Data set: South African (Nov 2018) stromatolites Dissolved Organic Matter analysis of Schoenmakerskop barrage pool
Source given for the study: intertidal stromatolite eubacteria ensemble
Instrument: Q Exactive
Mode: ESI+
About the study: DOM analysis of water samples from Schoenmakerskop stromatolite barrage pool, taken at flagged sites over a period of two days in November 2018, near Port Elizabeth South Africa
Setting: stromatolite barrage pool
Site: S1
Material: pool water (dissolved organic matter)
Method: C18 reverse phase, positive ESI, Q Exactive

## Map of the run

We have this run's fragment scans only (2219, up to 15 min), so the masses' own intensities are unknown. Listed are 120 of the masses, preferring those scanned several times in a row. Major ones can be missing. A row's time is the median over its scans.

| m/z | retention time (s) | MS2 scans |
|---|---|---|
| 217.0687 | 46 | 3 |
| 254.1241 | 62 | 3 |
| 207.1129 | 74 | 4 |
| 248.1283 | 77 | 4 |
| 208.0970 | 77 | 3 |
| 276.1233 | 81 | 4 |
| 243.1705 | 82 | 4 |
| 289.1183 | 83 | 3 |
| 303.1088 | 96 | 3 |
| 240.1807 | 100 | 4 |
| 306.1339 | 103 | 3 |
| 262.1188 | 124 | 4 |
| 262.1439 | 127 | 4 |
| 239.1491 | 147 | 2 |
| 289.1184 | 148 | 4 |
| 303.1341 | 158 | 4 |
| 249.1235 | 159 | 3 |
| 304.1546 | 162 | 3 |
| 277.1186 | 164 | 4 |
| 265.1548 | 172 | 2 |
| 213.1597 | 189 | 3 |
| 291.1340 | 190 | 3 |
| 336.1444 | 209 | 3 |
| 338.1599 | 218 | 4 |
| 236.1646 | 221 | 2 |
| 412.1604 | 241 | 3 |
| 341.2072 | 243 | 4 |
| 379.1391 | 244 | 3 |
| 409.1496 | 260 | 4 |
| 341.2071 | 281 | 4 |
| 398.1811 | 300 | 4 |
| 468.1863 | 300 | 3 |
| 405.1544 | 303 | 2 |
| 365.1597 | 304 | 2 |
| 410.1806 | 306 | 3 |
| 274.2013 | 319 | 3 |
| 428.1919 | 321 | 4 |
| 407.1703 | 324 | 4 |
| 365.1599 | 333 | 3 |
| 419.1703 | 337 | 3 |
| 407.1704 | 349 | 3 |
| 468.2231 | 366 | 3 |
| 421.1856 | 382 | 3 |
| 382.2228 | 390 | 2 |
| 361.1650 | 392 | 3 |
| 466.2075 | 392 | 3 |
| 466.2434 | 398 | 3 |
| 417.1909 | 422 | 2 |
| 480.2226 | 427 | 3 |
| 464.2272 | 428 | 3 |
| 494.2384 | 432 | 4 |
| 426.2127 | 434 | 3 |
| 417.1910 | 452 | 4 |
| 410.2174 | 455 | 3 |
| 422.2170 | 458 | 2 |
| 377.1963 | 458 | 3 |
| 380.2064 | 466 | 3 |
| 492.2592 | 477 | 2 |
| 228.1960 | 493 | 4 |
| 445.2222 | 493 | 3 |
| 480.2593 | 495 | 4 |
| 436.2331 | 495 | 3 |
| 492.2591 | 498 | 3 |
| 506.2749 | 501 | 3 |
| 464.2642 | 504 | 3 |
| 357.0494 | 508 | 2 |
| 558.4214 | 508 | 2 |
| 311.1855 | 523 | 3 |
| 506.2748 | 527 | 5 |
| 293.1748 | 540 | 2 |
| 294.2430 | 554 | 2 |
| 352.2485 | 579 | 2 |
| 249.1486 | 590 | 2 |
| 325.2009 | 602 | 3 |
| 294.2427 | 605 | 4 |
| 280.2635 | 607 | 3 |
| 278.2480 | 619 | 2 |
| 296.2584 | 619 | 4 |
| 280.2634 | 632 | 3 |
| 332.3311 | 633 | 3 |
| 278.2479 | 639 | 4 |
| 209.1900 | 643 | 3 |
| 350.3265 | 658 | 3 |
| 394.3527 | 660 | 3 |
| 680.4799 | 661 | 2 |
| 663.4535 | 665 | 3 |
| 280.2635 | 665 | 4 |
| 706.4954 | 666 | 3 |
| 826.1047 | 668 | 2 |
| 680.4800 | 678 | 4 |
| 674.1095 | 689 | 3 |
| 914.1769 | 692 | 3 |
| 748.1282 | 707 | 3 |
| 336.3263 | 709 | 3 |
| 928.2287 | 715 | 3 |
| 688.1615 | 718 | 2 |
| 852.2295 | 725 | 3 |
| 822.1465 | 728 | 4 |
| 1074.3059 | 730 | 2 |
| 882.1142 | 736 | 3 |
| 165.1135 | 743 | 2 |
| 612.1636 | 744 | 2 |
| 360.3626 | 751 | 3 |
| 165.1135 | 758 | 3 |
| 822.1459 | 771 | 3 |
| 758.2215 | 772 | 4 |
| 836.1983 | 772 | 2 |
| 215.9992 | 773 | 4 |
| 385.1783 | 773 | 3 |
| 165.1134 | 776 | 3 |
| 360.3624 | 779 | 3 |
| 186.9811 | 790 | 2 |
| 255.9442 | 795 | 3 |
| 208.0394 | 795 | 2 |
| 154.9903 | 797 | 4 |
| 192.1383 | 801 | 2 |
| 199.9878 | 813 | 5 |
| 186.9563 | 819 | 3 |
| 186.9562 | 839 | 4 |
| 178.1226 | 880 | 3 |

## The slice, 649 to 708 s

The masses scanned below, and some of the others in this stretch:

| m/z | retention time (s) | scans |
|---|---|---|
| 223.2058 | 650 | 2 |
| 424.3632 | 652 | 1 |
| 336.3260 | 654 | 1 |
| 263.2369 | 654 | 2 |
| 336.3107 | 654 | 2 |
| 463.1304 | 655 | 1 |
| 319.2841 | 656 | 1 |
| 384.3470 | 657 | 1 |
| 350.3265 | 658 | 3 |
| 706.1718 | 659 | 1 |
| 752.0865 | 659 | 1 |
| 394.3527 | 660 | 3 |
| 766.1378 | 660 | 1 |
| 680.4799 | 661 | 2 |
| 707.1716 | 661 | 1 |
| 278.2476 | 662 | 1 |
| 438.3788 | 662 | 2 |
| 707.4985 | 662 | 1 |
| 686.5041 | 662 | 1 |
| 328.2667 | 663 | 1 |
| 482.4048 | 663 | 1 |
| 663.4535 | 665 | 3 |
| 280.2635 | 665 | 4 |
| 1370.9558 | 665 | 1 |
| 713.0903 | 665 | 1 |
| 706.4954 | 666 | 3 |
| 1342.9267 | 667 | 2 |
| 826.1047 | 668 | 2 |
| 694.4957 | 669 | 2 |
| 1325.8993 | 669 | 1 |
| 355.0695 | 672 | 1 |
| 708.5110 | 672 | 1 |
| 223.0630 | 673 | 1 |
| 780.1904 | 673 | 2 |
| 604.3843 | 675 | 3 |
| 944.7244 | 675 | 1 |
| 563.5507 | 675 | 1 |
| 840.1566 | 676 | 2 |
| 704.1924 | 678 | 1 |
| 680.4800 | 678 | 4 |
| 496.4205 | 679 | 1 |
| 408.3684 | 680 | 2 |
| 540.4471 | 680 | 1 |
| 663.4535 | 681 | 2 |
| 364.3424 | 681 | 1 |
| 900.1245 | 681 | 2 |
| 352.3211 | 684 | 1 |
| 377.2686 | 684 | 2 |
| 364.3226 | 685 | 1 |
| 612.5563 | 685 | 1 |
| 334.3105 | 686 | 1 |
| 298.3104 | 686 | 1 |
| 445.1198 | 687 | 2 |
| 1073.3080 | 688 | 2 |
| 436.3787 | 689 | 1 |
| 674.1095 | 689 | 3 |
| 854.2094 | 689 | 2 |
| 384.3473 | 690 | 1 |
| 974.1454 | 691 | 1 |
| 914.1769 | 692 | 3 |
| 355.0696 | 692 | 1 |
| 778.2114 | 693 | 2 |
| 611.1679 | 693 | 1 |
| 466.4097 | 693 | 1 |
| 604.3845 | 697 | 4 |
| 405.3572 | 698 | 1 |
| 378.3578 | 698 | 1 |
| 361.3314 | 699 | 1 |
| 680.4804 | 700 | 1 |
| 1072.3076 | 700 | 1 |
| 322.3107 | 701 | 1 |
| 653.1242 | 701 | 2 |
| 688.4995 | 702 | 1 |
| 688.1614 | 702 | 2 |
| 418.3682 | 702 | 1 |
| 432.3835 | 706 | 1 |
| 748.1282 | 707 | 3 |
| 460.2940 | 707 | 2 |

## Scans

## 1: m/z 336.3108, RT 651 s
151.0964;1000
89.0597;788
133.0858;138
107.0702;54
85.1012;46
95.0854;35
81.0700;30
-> Likely Triethylene Glycol Monododecyl Ether, CCCCCCCCCCCCOCCOCCOCCO or a close isomer (C18H38O4, [M+NH4]+). Confidence 0.71. Likely class: Organooxygen compounds.
Assigned peaks: 151.0964 = C6H15O4+; 107.0702 = C4H11O3+; 85.1012 = C6H13+

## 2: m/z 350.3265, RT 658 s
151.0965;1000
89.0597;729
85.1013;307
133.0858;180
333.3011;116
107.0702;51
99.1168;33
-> Tentatively 2-[2-(2-tridecoxyethoxy)ethoxy]ethanol, CCCCCCCCCCCCCOCCOCCOCCO or a related isomer (C19H40O4, [M+NH4]+). Confidence 0.57. Likely class: Organooxygen compounds.
Assigned peaks: 151.0965 = C6H15O4+; 107.0702 = C4H11O3+; 85.1013 = C6H13+

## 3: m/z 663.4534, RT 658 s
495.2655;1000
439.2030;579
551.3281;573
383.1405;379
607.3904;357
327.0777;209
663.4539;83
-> Tris(2,4-di-tert-butylphenyl)phosphate, C42H63O4P, [M+H]+, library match (level 2). SMILES CC(C)(C)c1ccc(OP(=O)(Oc2ccc(C(C)(C)C)cc2C(C)(C)C)Oc2ccc(C(C)(C)C)cc2C(C)(C)C)c(C(C)(C)C)c1. (Organic acids and derivatives / Organic phosphoric acids and derivatives).
Assigned peaks: 663.4539 = C42H64O4P+ precursor; 607.3904 = C38H56O4P+ (C4H8 lost); 551.3281 = C34H48O4P+; 495.2655 = C30H40O4P+; 439.2030 = C26H32O4P+; 383.1405 = C22H24O4P+

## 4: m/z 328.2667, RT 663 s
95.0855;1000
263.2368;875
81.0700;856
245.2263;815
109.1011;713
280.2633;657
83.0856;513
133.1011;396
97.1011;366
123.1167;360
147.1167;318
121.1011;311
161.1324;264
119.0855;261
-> Formula C19H37NOS ([M+H]+), rings plus double bonds: 2. No structure assigned.
Assigned peaks: 280.2633 = C18H34NO+ (CH4S lost); 263.2368 = C18H31O+; 245.2263 = C18H29+; 161.1324 = C12H17+; 147.1167 = C11H15+; 133.1011 = C10H13+; 123.1167 = C9H15+; 121.1011 = C9H13+; 119.0855 = C9H11+; 109.1011 = C8H13+; 97.1011 = C7H13+; 95.0855 = C7H11+; 83.0856 = C6H11+; 81.0700 = C6H9+

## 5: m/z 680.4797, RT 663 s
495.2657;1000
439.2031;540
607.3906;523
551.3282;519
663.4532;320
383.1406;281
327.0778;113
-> Comes out with scan 3, and the two masses fit one molecule, C42H63O4P, as [M+H]+ there and [M+NH4]+ here. [M+NH4]+ of C42H63O4P, probably Tris(2,4-di-tert-butylphenyl)phosphate, CC(C)(C)c1ccc(OP(=O)(Oc2ccc(C(C)(C)C)cc2C(C)(C)C)Oc2ccc(C(C)(C)C)cc2C(C)(C)C)c(C(C)(C)C)c1. Confidence 0.84. Likely class: Organic phosphoric acids and derivatives.
Assigned peaks: 663.4532 = C42H64O4P+ (NH3 lost); 607.3906 = C38H56O4P+ (C4H11N lost); 551.3282 = C34H48O4P+; 495.2657 = C30H40O4P+; 439.2031 = C26H32O4P+; 383.1406 = C22H24O4P+; 327.0778 = C18H16O4P+
Ranked candidates for C42H63O4P [M+NH4]+: Tris(2,4-di-tert-butylphenyl)phosphate, CC(C)(C)c1ccc(OP(=O)(Oc2ccc(C(C)(C)C)cc2C(C)(C)C)Oc2ccc(C(C)(C)C)cc2C(C)(C)C)c(C(C)(C)C)c1 (0.84); other (0.16)

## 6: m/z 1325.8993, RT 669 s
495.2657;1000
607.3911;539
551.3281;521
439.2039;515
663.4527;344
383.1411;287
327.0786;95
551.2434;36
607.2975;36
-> Elutes with scan 3, and the two masses fit one molecule, C42H63O4P, as [M+H]+ there and [2M+H]+ here. [2M+H]+ of C42H63O4P; best candidate, uncertain: Tris(2,4-di-tert-butylphenyl)phosphate, CC(C)(C)c1ccc(OP(=O)(Oc2ccc(C(C)(C)C)cc2C(C)(C)C)Oc2ccc(C(C)(C)C)cc2C(C)(C)C)c(C(C)(C)C)c1. This ion alone may not settle the call. Confidence 0.63.
Assigned peaks: 495.2657 = C30H40O4P+; 439.2039 = C26H32O4P+; 383.1411 = C22H24O4P+; 327.0786 = C18H16O4P+

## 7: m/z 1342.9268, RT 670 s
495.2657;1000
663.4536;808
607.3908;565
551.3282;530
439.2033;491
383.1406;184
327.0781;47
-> Elutes with scan 3, and together they fit one molecule, C42H63O4P, as [M+H]+ there and [2M+NH4]+ here. The ion is then C84H130NO8P2+.

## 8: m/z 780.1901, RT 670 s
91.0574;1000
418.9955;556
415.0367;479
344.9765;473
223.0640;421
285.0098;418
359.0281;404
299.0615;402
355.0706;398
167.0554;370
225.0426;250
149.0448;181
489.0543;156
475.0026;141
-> Likely siloxane background ion. Confidence 0.95.

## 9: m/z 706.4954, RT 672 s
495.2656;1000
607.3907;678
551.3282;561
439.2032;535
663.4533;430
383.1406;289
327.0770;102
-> Ranked ion formulas (unconfirmed): C44H69NO4P+ 0.10.

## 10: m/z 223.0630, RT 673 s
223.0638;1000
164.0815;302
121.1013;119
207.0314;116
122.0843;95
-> Likely siloxane background ion. This scan alone may not settle the call. Confidence 0.93.

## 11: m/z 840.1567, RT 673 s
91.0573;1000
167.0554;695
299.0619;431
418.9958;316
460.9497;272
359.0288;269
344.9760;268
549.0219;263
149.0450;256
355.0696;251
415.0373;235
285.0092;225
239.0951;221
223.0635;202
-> Likely siloxane background ion. Confidence 0.95.

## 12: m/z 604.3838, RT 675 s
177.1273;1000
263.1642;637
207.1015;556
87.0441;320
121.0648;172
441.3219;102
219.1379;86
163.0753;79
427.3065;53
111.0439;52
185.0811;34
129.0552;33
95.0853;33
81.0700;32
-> [M+NH4]+ of C34H50O8, probably Cc1cc(CCC(=O)OCCOCCOCCOC(=O)CCc2cc(C)c(O)c(C(C)(C)C)c2)cc(C(C)(C)C)c1O. Confidence 0.83. Likely class: Benzene and substituted derivatives.
Assigned peaks: 441.3219 = C25H45O6+; 427.3065 = C24H43O6+; 263.1642 = C16H23O3+ (*CCOC(=O)CCc1cc(C)c(O)c(C(C)(C)C)c1); 219.1379 = C14H19O2+ (*C(=O)CCc1cc(C)c(O)c(C(C)(C)C)c1); 207.1015 = C12H15O3+; 177.1273 = C12H17O+ (*Cc1cc(C)c(O)c(C(C)(C)C)c1); 163.0753 = C10H11O2+; 121.0648 = C8H9O+; 111.0439 = C6H7O2+; 87.0441 = C4H7O2+
Ranked candidates for C34H50O8 [M+NH4]+: Cc1cc(CCC(=O)OCCOCCOCCOC(=O)CCc2cc(C)c(O)c(C(C)(C)C)c2)cc(C(C)(C)C)c1O (0.83); other (0.17)

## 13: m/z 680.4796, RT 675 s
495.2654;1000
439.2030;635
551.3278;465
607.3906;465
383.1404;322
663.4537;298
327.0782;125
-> [M+NH4]+ of C42H63O4P, probably Tris(2,4-di-tert-butylphenyl)phosphate, CC(C)(C)c1ccc(OP(=O)(Oc2ccc(C(C)(C)C)cc2C(C)(C)C)Oc2ccc(C(C)(C)C)cc2C(C)(C)C)c(C(C)(C)C)c1. Confidence 0.84. Likely class: Organic phosphoric acids and derivatives.
Assigned peaks: 663.4537 = C42H64O4P+ (NH3 lost); 607.3906 = C38H56O4P+ (C4H11N lost); 551.3278 = C34H48O4P+; 495.2654 = C30H40O4P+; 439.2030 = C26H32O4P+; 383.1404 = C22H24O4P+; 327.0782 = C18H16O4P+
Ranked candidates for C42H63O4P [M+NH4]+: Tris(2,4-di-tert-butylphenyl)phosphate, CC(C)(C)c1ccc(OP(=O)(Oc2ccc(C(C)(C)C)cc2C(C)(C)C)Oc2ccc(C(C)(C)C)cc2C(C)(C)C)c(C(C)(C)C)c1 (0.84); other (0.16)

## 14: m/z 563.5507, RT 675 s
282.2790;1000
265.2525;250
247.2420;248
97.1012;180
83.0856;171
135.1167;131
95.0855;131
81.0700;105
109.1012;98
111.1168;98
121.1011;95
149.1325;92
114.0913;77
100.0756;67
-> Ion formula C36H71N2O2+; adduct and structure open. Confidence 1.00. Likely class: Fatty Acyls.
Assigned peaks: 282.2790 = C18H36NO+; 265.2525 = C18H33O+; 247.2420 = C18H31+; 149.1325 = C11H17+; 135.1167 = C10H15+; 121.1011 = C9H13+; 114.0913 = C6H12NO+; 111.1168 = C8H15+; 109.1012 = C8H13+; 100.0756 = C5H10NO+; 97.1012 = C7H13+; 95.0855 = C7H11+; 83.0856 = C6H11+; 81.0700 = C6H9+

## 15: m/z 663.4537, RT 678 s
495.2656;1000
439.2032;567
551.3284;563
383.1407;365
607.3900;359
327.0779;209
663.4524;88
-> Elutes with scan 13, and the two masses fit one molecule, C42H63O4P, as [M+NH4]+ there and [M+H]+ here. Neutral formula C42H63O4P ([M+H]+); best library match Tris(2,4-di-tert-butylphenyl)phosphate, SMILES CC(C)(C)c1ccc(OP(=O)(Oc2ccc(C(C)(C)C)cc2C(C)(C)C)Oc2ccc(C(C)(C)C)cc2C(C)(C)C)c(C(C)(C)C)c1. Compound class: Organic acids and derivatives / Organic phosphoric acids and derivatives.
Assigned peaks: 663.4524 = C42H64O4P+ precursor; 607.3900 = C38H56O4P+ (C4H8 lost); 551.3284 = C34H48O4P+; 495.2656 = C30H40O4P+; 439.2032 = C26H32O4P+; 383.1407 = C22H24O4P+

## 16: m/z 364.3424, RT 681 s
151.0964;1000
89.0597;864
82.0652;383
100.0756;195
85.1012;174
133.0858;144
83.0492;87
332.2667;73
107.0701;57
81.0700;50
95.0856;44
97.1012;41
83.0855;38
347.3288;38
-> Ion formula C20H46NO4+; adduct and structure open. Confidence 0.98. Likely class: Organooxygen compounds.
Assigned peaks: 151.0964 = C6H15O4+; 107.0701 = C4H11O3+; 97.1012 = C7H13+; 95.0856 = C7H11+; 85.1012 = C6H13+; 83.0492 = C5H7O+; 81.0700 = C6H9+

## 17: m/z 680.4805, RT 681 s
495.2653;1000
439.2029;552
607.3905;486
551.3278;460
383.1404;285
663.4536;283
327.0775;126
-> [M+NH4]+ of C42H63O4P, probably Tris(2,4-di-tert-butylphenyl)phosphate, CC(C)(C)c1ccc(OP(=O)(Oc2ccc(C(C)(C)C)cc2C(C)(C)C)Oc2ccc(C(C)(C)C)cc2C(C)(C)C)c(C(C)(C)C)c1. Confidence 0.84. Likely class: Organic phosphoric acids and derivatives.
Assigned peaks: 663.4536 = C42H64O4P+ (NH3 lost); 607.3905 = C38H56O4P+ (C4H11N lost); 551.3278 = C34H48O4P+; 495.2653 = C30H40O4P+; 439.2029 = C26H32O4P+; 383.1404 = C22H24O4P+; 327.0775 = C18H16O4P+
Ranked candidates for C42H63O4P [M+NH4]+: Tris(2,4-di-tert-butylphenyl)phosphate, CC(C)(C)c1ccc(OP(=O)(Oc2ccc(C(C)(C)C)cc2C(C)(C)C)Oc2ccc(C(C)(C)C)cc2C(C)(C)C)c(C(C)(C)C)c1 (0.84); other (0.16)

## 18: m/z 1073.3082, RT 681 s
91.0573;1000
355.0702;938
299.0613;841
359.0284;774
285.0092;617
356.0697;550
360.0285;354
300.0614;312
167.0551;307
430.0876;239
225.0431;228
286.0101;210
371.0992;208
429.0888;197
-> Likely siloxane background ion. Confidence 0.95.

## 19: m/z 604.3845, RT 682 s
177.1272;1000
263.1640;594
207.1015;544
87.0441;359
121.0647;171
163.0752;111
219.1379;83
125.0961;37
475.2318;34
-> [M+NH4]+ of C34H50O8, probably Cc1cc(CCC(=O)OCCOCCOCCOC(=O)CCc2cc(C)c(O)c(C(C)(C)C)c2)cc(C(C)(C)C)c1O. Confidence 0.84. Likely class: Benzene and substituted derivatives.
Assigned peaks: 263.1640 = C16H23O3+ (*CCOC(=O)CCc1cc(C)c(O)c(C(C)(C)C)c1); 219.1379 = C14H19O2+ (*C(=O)CCc1cc(C)c(O)c(C(C)(C)C)c1); 207.1015 = C12H15O3+; 177.1272 = C12H17O+ (*Cc1cc(C)c(O)c(C(C)(C)C)c1); 163.0752 = C10H11O2+; 121.0647 = C8H9O+; 87.0441 = C4H7O2+
Ranked candidates for C34H50O8 [M+NH4]+: Cc1cc(CCC(=O)OCCOCCOCCOC(=O)CCc2cc(C)c(O)c(C(C)(C)C)c2)cc(C(C)(C)C)c1O (0.84); other (0.16)

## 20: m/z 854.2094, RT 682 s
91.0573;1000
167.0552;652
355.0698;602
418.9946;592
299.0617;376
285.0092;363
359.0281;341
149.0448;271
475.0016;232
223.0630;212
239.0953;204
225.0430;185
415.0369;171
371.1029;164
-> Likely siloxane background ion. Confidence 0.95.

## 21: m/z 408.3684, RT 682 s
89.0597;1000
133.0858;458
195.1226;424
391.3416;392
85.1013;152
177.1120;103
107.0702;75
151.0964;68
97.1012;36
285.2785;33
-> Tentatively 2-[2-[2-(2-tetradecoxyethoxy)ethoxy]ethoxy]ethanol, CCCCCCCCCCCCCCOCCOCCOCCOCCO or a related isomer (C22H46O5, [M+NH4]+). Confidence 0.69. Likely class: Organooxygen compounds.
Assigned peaks: 391.3416 = C22H47O5+ (NH3 lost); 195.1226 = C8H19O5+; 151.0964 = C6H15O4+; 107.0702 = C4H11O3+; 85.1013 = C6H13+

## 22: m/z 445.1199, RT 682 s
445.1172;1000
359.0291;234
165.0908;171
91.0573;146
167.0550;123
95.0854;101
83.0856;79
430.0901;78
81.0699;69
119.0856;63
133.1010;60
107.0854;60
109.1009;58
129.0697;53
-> Best ion formula, uncertain: C20H26KN2O5S+. This scan alone may not settle the call. Confidence 0.87.
Assigned peaks: 445.1172 = C20H26KN2O5S+ precursor; 165.0908 = C10H13O2+; 133.1010 = C10H13+; 129.0697 = C10H9+; 119.0856 = C9H11+; 109.1009 = C8H13+; 107.0854 = C8H11+; 95.0854 = C7H11+; 91.0573 = C4H11S+; 83.0856 = C6H11+; 81.0699 = C6H9+

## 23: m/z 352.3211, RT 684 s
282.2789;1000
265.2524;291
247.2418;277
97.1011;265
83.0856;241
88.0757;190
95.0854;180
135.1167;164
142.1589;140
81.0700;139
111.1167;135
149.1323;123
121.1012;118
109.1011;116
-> Level 3: related to FA 18:1 amide, with +C4H6O (+70.0419 Da). Formula C22H41NO2, [M+H]+. The scaffold is a hypothesis.
Assigned peaks: 282.2789 = C18H36NO+ (C4H6O lost); 265.2524 = C18H33O+ (C4H9NO lost); 247.2418 = C18H31+; 149.1323 = C11H17+; 135.1167 = C10H15+; 121.1012 = C9H13+; 111.1167 = C8H15+; 109.1011 = C8H13+; 97.1011 = C7H13+; 95.0854 = C7H11+; 83.0856 = C6H11+; 81.0700 = C6H9+

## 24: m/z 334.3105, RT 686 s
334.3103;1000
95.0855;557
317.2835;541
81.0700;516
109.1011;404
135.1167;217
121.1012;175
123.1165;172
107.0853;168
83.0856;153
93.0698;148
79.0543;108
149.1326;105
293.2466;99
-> Appears at about the same time as scan 23, and together they fit one molecule, C22H41NO2, as [M+H]+ there and [M+H-H2O]+ here. So this ion is probably C22H40NO+.
Assigned peaks: 334.3103 = C22H40NO+ precursor; 317.2835 = C22H37O+ (NH3 lost); 149.1326 = C11H17+; 135.1167 = C10H15+; 123.1165 = C9H15+; 121.1012 = C9H13+; 109.1011 = C8H13+; 107.0853 = C8H11+; 95.0855 = C7H11+; 93.0698 = C7H9+; 83.0856 = C6H11+; 81.0700 = C6H9+; 79.0543 = C6H7+

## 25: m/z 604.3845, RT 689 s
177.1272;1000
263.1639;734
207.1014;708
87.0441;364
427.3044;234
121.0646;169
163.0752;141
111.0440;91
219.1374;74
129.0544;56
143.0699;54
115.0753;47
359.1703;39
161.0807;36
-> [M+NH4]+ of C34H50O8, probably Cc1cc(CCC(=O)OCCOCCOCCOC(=O)CCc2cc(C)c(O)c(C(C)(C)C)c2)cc(C(C)(C)C)c1O. Confidence 0.83. Likely class: Benzene and substituted derivatives.
Assigned peaks: 427.3044 = C24H43O6+; 263.1639 = C16H23O3+ (*CCOC(=O)CCc1cc(C)c(O)c(C(C)(C)C)c1); 219.1374 = C14H19O2+ (*C(=O)CCc1cc(C)c(O)c(C(C)(C)C)c1); 207.1014 = C12H15O3+; 177.1272 = C12H17O+ (*Cc1cc(C)c(O)c(C(C)(C)C)c1); 163.0752 = C10H11O2+; 143.0699 = C7H11O3+; 129.0544 = C6H9O3+; 121.0646 = C8H9O+; 115.0753 = C6H11O2+; 111.0440 = C6H7O2+; 87.0441 = C4H7O2+
Ranked candidates for C34H50O8 [M+NH4]+: Cc1cc(CCC(=O)OCCOCCOCCOC(=O)CCc2cc(C)c(O)c(C(C)(C)C)c2)cc(C(C)(C)C)c1O (0.83); other (0.17)

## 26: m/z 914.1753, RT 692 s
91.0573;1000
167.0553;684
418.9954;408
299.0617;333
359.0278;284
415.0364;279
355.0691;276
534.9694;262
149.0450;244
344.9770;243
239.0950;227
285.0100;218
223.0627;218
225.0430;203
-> Likely siloxane background ion. Confidence 0.95.

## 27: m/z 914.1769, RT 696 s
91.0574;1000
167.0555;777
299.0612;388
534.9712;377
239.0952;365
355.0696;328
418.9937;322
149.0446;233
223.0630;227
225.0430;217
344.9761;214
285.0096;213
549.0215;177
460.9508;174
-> Likely siloxane background ion. Confidence 0.95.

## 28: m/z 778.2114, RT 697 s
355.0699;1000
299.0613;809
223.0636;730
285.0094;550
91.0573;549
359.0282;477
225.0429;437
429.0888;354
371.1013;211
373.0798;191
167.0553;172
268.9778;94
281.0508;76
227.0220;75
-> Likely siloxane background ion. Confidence 0.95.

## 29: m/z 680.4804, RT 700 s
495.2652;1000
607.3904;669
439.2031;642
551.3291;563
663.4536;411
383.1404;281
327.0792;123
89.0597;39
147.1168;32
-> [M+NH4]+ of C42H63O4P, probably Tris(2,4-di-tert-butylphenyl)phosphate, CC(C)(C)c1ccc(OP(=O)(Oc2ccc(C(C)(C)C)cc2C(C)(C)C)Oc2ccc(C(C)(C)C)cc2C(C)(C)C)c(C(C)(C)C)c1. Confidence 0.84. Likely class: Organic phosphoric acids and derivatives.
Assigned peaks: 663.4536 = C42H64O4P+ (NH3 lost); 607.3904 = C38H56O4P+ (C4H11N lost); 551.3291 = C34H48O4P+; 495.2652 = C30H40O4P+; 439.2031 = C26H32O4P+; 383.1404 = C22H24O4P+
Ranked candidates for C42H63O4P [M+NH4]+: Tris(2,4-di-tert-butylphenyl)phosphate, CC(C)(C)c1ccc(OP(=O)(Oc2ccc(C(C)(C)C)cc2C(C)(C)C)Oc2ccc(C(C)(C)C)cc2C(C)(C)C)c(C(C)(C)C)c1 (0.84); other (0.16)

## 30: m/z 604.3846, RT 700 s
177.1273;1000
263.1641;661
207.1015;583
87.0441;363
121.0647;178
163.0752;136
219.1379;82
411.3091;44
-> [M+NH4]+ of C34H50O8, probably Cc1cc(CCC(=O)OCCOCCOCCOC(=O)CCc2cc(C)c(O)c(C(C)(C)C)c2)cc(C(C)(C)C)c1O. Confidence 0.85. Likely class: Benzene and substituted derivatives.
Assigned peaks: 411.3091 = C24H43O5+; 263.1641 = C16H23O3+ (*CCOC(=O)CCc1cc(C)c(O)c(C(C)(C)C)c1); 219.1379 = C14H19O2+ (*C(=O)CCc1cc(C)c(O)c(C(C)(C)C)c1); 207.1015 = C12H15O3+; 177.1273 = C12H17O+ (*Cc1cc(C)c(O)c(C(C)(C)C)c1); 163.0752 = C10H11O2+; 121.0647 = C8H9O+; 87.0441 = C4H7O2+
Ranked candidates for C34H50O8 [M+NH4]+: Cc1cc(CCC(=O)OCCOCCOCCOC(=O)CCc2cc(C)c(O)c(C(C)(C)C)c2)cc(C(C)(C)C)c1O (0.85); other (0.15)

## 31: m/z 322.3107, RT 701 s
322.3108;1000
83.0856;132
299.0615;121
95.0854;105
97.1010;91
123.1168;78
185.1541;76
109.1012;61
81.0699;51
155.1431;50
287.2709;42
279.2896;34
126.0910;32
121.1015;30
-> Ion formula C21H40NO+; adduct and structure open. Confidence 0.98.
Assigned peaks: 322.3108 = C21H40NO+ precursor; 155.1431 = C10H19O+; 126.0910 = C7H12NO+; 123.1168 = C9H15+; 121.1015 = C9H13+; 109.1012 = C8H13+; 97.1010 = C7H13+; 95.0854 = C7H11+; 83.0856 = C6H11+; 81.0699 = C6H9+

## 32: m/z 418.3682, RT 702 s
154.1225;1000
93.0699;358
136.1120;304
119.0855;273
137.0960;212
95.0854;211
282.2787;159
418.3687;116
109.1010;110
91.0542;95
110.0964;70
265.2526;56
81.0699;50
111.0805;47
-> Best ion formula, uncertain: C27H48NO2+. Confidence 0.60.
Assigned peaks: 418.3687 = C27H48NO2+ precursor; 282.2787 = C18H36NO+; 265.2526 = C18H33O+; 154.1225 = C9H16NO+; 137.0960 = C9H13O+; 136.1120 = C9H14N+; 119.0855 = C9H11+; 111.0805 = C7H11O+; 110.0964 = C7H12N+; 109.1010 = C8H13+; 95.0854 = C7H11+; 93.0699 = C7H9+; 91.0542 = C7H7+; 81.0699 = C6H9+

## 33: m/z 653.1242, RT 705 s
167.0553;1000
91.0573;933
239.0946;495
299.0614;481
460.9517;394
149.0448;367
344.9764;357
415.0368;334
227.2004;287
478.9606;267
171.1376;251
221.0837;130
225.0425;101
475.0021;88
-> Likely siloxane background ion. Confidence 0.95.

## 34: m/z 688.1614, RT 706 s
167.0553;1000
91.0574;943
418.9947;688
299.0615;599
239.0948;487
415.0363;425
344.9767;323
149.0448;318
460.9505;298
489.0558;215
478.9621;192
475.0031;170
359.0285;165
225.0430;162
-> Likely siloxane background ion. Confidence 0.95.

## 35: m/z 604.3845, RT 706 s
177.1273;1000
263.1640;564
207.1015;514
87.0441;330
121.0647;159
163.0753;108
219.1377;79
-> [M+NH4]+ of C34H50O8, probably Cc1cc(CCC(=O)OCCOCCOCCOC(=O)CCc2cc(C)c(O)c(C(C)(C)C)c2)cc(C(C)(C)C)c1O. Confidence 0.85. Likely class: Benzene and substituted derivatives.
Assigned peaks: 263.1640 = C16H23O3+ (*CCOC(=O)CCc1cc(C)c(O)c(C(C)(C)C)c1); 219.1377 = C14H19O2+ (*C(=O)CCc1cc(C)c(O)c(C(C)(C)C)c1); 207.1015 = C12H15O3+; 177.1273 = C12H17O+ (*Cc1cc(C)c(O)c(C(C)(C)C)c1); 163.0753 = C10H11O2+; 121.0647 = C8H9O+; 87.0441 = C4H7O2+
Ranked candidates for C34H50O8 [M+NH4]+: Cc1cc(CCC(=O)OCCOCCOCCOC(=O)CCc2cc(C)c(O)c(C(C)(C)C)c2)cc(C(C)(C)C)c1O (0.85); other (0.15)

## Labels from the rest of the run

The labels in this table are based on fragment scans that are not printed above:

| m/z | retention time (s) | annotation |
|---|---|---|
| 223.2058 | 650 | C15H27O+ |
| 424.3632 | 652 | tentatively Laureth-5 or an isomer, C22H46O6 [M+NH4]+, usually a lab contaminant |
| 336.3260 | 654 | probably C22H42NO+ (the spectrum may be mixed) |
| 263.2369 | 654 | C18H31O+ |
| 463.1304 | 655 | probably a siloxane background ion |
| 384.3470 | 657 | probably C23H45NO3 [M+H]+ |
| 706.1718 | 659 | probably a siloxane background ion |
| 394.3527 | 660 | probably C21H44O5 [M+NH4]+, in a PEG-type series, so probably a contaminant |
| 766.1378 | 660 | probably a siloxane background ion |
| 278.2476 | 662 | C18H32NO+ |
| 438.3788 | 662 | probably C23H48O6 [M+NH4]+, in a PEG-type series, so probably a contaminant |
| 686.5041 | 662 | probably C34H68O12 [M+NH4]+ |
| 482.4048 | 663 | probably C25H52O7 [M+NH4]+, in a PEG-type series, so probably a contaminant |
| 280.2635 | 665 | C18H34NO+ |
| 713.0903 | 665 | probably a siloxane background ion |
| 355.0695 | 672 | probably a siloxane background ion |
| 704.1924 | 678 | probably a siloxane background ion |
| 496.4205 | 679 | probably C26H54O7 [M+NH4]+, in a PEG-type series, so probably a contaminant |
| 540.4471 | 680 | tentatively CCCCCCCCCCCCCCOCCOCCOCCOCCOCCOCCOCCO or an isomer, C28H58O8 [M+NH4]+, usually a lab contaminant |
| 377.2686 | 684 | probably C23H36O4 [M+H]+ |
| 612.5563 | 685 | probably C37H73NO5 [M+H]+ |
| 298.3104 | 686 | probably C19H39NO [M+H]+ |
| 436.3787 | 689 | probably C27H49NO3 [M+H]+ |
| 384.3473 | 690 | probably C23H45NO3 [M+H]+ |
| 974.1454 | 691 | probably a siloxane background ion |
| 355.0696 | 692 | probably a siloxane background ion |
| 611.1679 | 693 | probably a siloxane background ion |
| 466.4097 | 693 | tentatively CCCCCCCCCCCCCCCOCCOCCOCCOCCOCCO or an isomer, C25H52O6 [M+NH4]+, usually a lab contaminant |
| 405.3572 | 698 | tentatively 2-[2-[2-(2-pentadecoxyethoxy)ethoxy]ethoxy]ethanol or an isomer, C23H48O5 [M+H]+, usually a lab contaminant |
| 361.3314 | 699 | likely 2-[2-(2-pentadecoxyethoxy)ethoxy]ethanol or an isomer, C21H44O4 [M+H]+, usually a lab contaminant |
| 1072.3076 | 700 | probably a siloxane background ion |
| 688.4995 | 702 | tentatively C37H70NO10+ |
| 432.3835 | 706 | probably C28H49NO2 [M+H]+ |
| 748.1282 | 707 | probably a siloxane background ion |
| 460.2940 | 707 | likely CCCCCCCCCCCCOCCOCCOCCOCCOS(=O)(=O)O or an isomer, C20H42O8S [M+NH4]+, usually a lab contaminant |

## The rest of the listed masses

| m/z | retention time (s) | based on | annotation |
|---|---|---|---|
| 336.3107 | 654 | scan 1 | likely Triethylene Glycol Monododecyl Ether or an isomer, C18H38O4 [M+NH4]+, usually a lab contaminant |
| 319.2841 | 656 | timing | probably [M+H]+ of the molecule that gives 336.3107 (likely Triethylene Glycol Monododecyl Ether or an isomer), usually a lab contaminant |
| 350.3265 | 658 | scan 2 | tentatively 2-[2-(2-tridecoxyethoxy)ethoxy]ethanol or an isomer, C19H40O4 [M+NH4]+, usually a lab contaminant |
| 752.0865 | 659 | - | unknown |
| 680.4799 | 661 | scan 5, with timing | probably [M+NH4]+ of the molecule that gives 663.4535 (putatively Tris(2,4-di-tert-butylphenyl)phosphate), usually a lab contaminant |
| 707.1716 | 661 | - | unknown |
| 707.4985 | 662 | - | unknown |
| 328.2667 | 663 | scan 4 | probably C19H37NOS [M+H]+ |
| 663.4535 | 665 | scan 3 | putatively Tris(2,4-di-tert-butylphenyl)phosphate, C42H63O4P [M+H]+, usually a lab contaminant |
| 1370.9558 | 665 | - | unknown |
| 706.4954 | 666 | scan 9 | unknown |
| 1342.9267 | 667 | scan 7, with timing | probably [2M+NH4]+ of the molecule that gives 663.4535 (putatively Tris(2,4-di-tert-butylphenyl)phosphate), usually a lab contaminant |
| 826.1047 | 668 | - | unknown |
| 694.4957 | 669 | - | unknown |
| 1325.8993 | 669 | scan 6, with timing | probably [2M+H]+ of the molecule that gives 663.4535 (putatively Tris(2,4-di-tert-butylphenyl)phosphate), usually a lab contaminant |
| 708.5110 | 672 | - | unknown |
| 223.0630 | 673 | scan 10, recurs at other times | probably a siloxane background ion (perhaps background, or a peak's tail) |
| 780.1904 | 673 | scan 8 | probably a siloxane background ion |
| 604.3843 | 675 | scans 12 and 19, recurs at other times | likely Cc1cc(CCC(=O)OCCOCCOCCOC(=O)CCc2cc(C)c(O)c(C(C)(C)C)c2)cc(C(C)(C)C)c1O, C34H50O8 [M+NH4]+, usually a lab contaminant (perhaps background, or a peak's tail) |
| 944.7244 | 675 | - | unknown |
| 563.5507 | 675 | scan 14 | C36H71N2O2+ |
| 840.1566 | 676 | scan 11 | probably a siloxane background ion |
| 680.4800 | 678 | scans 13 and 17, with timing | probably [M+NH4]+ of the molecule that gives 663.4535 (putatively Tris(2,4-di-tert-butylphenyl)phosphate), usually a lab contaminant |
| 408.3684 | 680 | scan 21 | tentatively 2-[2-[2-(2-tetradecoxyethoxy)ethoxy]ethoxy]ethanol or an isomer, C22H46O5 [M+NH4]+, usually a lab contaminant |
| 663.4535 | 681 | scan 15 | putatively Tris(2,4-di-tert-butylphenyl)phosphate, C42H63O4P [M+H]+, usually a lab contaminant |
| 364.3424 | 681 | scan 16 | C20H46NO4+, in a PEG-type series, so probably a contaminant |
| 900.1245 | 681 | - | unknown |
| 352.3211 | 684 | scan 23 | probably C22H41NO2 [M+H]+ |
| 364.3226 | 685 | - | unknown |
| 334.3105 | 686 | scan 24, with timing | probably [M+H-H2O]+ of the molecule that gives 352.3211 (C22H41NO2) |
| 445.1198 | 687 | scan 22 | tentatively C20H26KN2O5S+ |
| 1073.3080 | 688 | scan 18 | probably a siloxane background ion |
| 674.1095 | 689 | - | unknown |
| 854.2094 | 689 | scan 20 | probably a siloxane background ion |
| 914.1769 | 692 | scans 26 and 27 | probably a siloxane background ion |
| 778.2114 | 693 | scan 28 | probably a siloxane background ion |
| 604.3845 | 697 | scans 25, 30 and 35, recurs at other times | likely Cc1cc(CCC(=O)OCCOCCOCCOC(=O)CCc2cc(C)c(O)c(C(C)(C)C)c2)cc(C(C)(C)C)c1O, C34H50O8 [M+NH4]+, usually a lab contaminant (perhaps background, or a peak's tail) |
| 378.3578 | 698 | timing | probably [M+NH4]+ of the molecule that gives 361.3314 (likely 2-[2-(2-pentadecoxyethoxy)ethoxy]ethanol or an isomer), usually a lab contaminant |
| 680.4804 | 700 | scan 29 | likely Tris(2,4-di-tert-butylphenyl)phosphate, C42H63O4P [M+NH4]+, usually a lab contaminant |
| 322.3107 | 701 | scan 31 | C21H40NO+ |
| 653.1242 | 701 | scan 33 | probably a siloxane background ion |
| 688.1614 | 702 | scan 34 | probably a siloxane background ion |
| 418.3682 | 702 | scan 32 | tentatively C27H48NO2+ |

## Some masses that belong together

- At 654 s, 2 masses probably come from one molecule, likely Triethylene Glycol Monododecyl Ether or an isomer (C18H38O4), usually a lab contaminant: 336.3107 [M+NH4]+ and 319.2841 [M+H]+.
- At 665 s, 4 masses probably come from one molecule, putatively Tris(2,4-di-tert-butylphenyl)phosphate (C42H63O4P), usually a lab contaminant: 663.4535 [M+H]+, 680.4799 [M+NH4]+, 1325.8993 [2M+H]+ and 1342.9267 [2M+NH4]+.
- At 681 s, 2 masses probably come from one molecule, putatively Tris(2,4-di-tert-butylphenyl)phosphate (C42H63O4P), usually a lab contaminant: 663.4535 [M+H]+ and 680.4800 [M+NH4]+.
- At 684 s, 2 masses probably come from one molecule, C22H41NO2: 352.3211 [M+H]+ and 334.3105 [M+H-H2O]+.
- At 699 s, 2 masses probably come from one molecule, likely 2-[2-(2-pentadecoxyethoxy)ethoxy]ethanol or an isomer (C21H44O4), usually a lab contaminant: 361.3314 [M+H]+ and 378.3578 [M+NH4]+.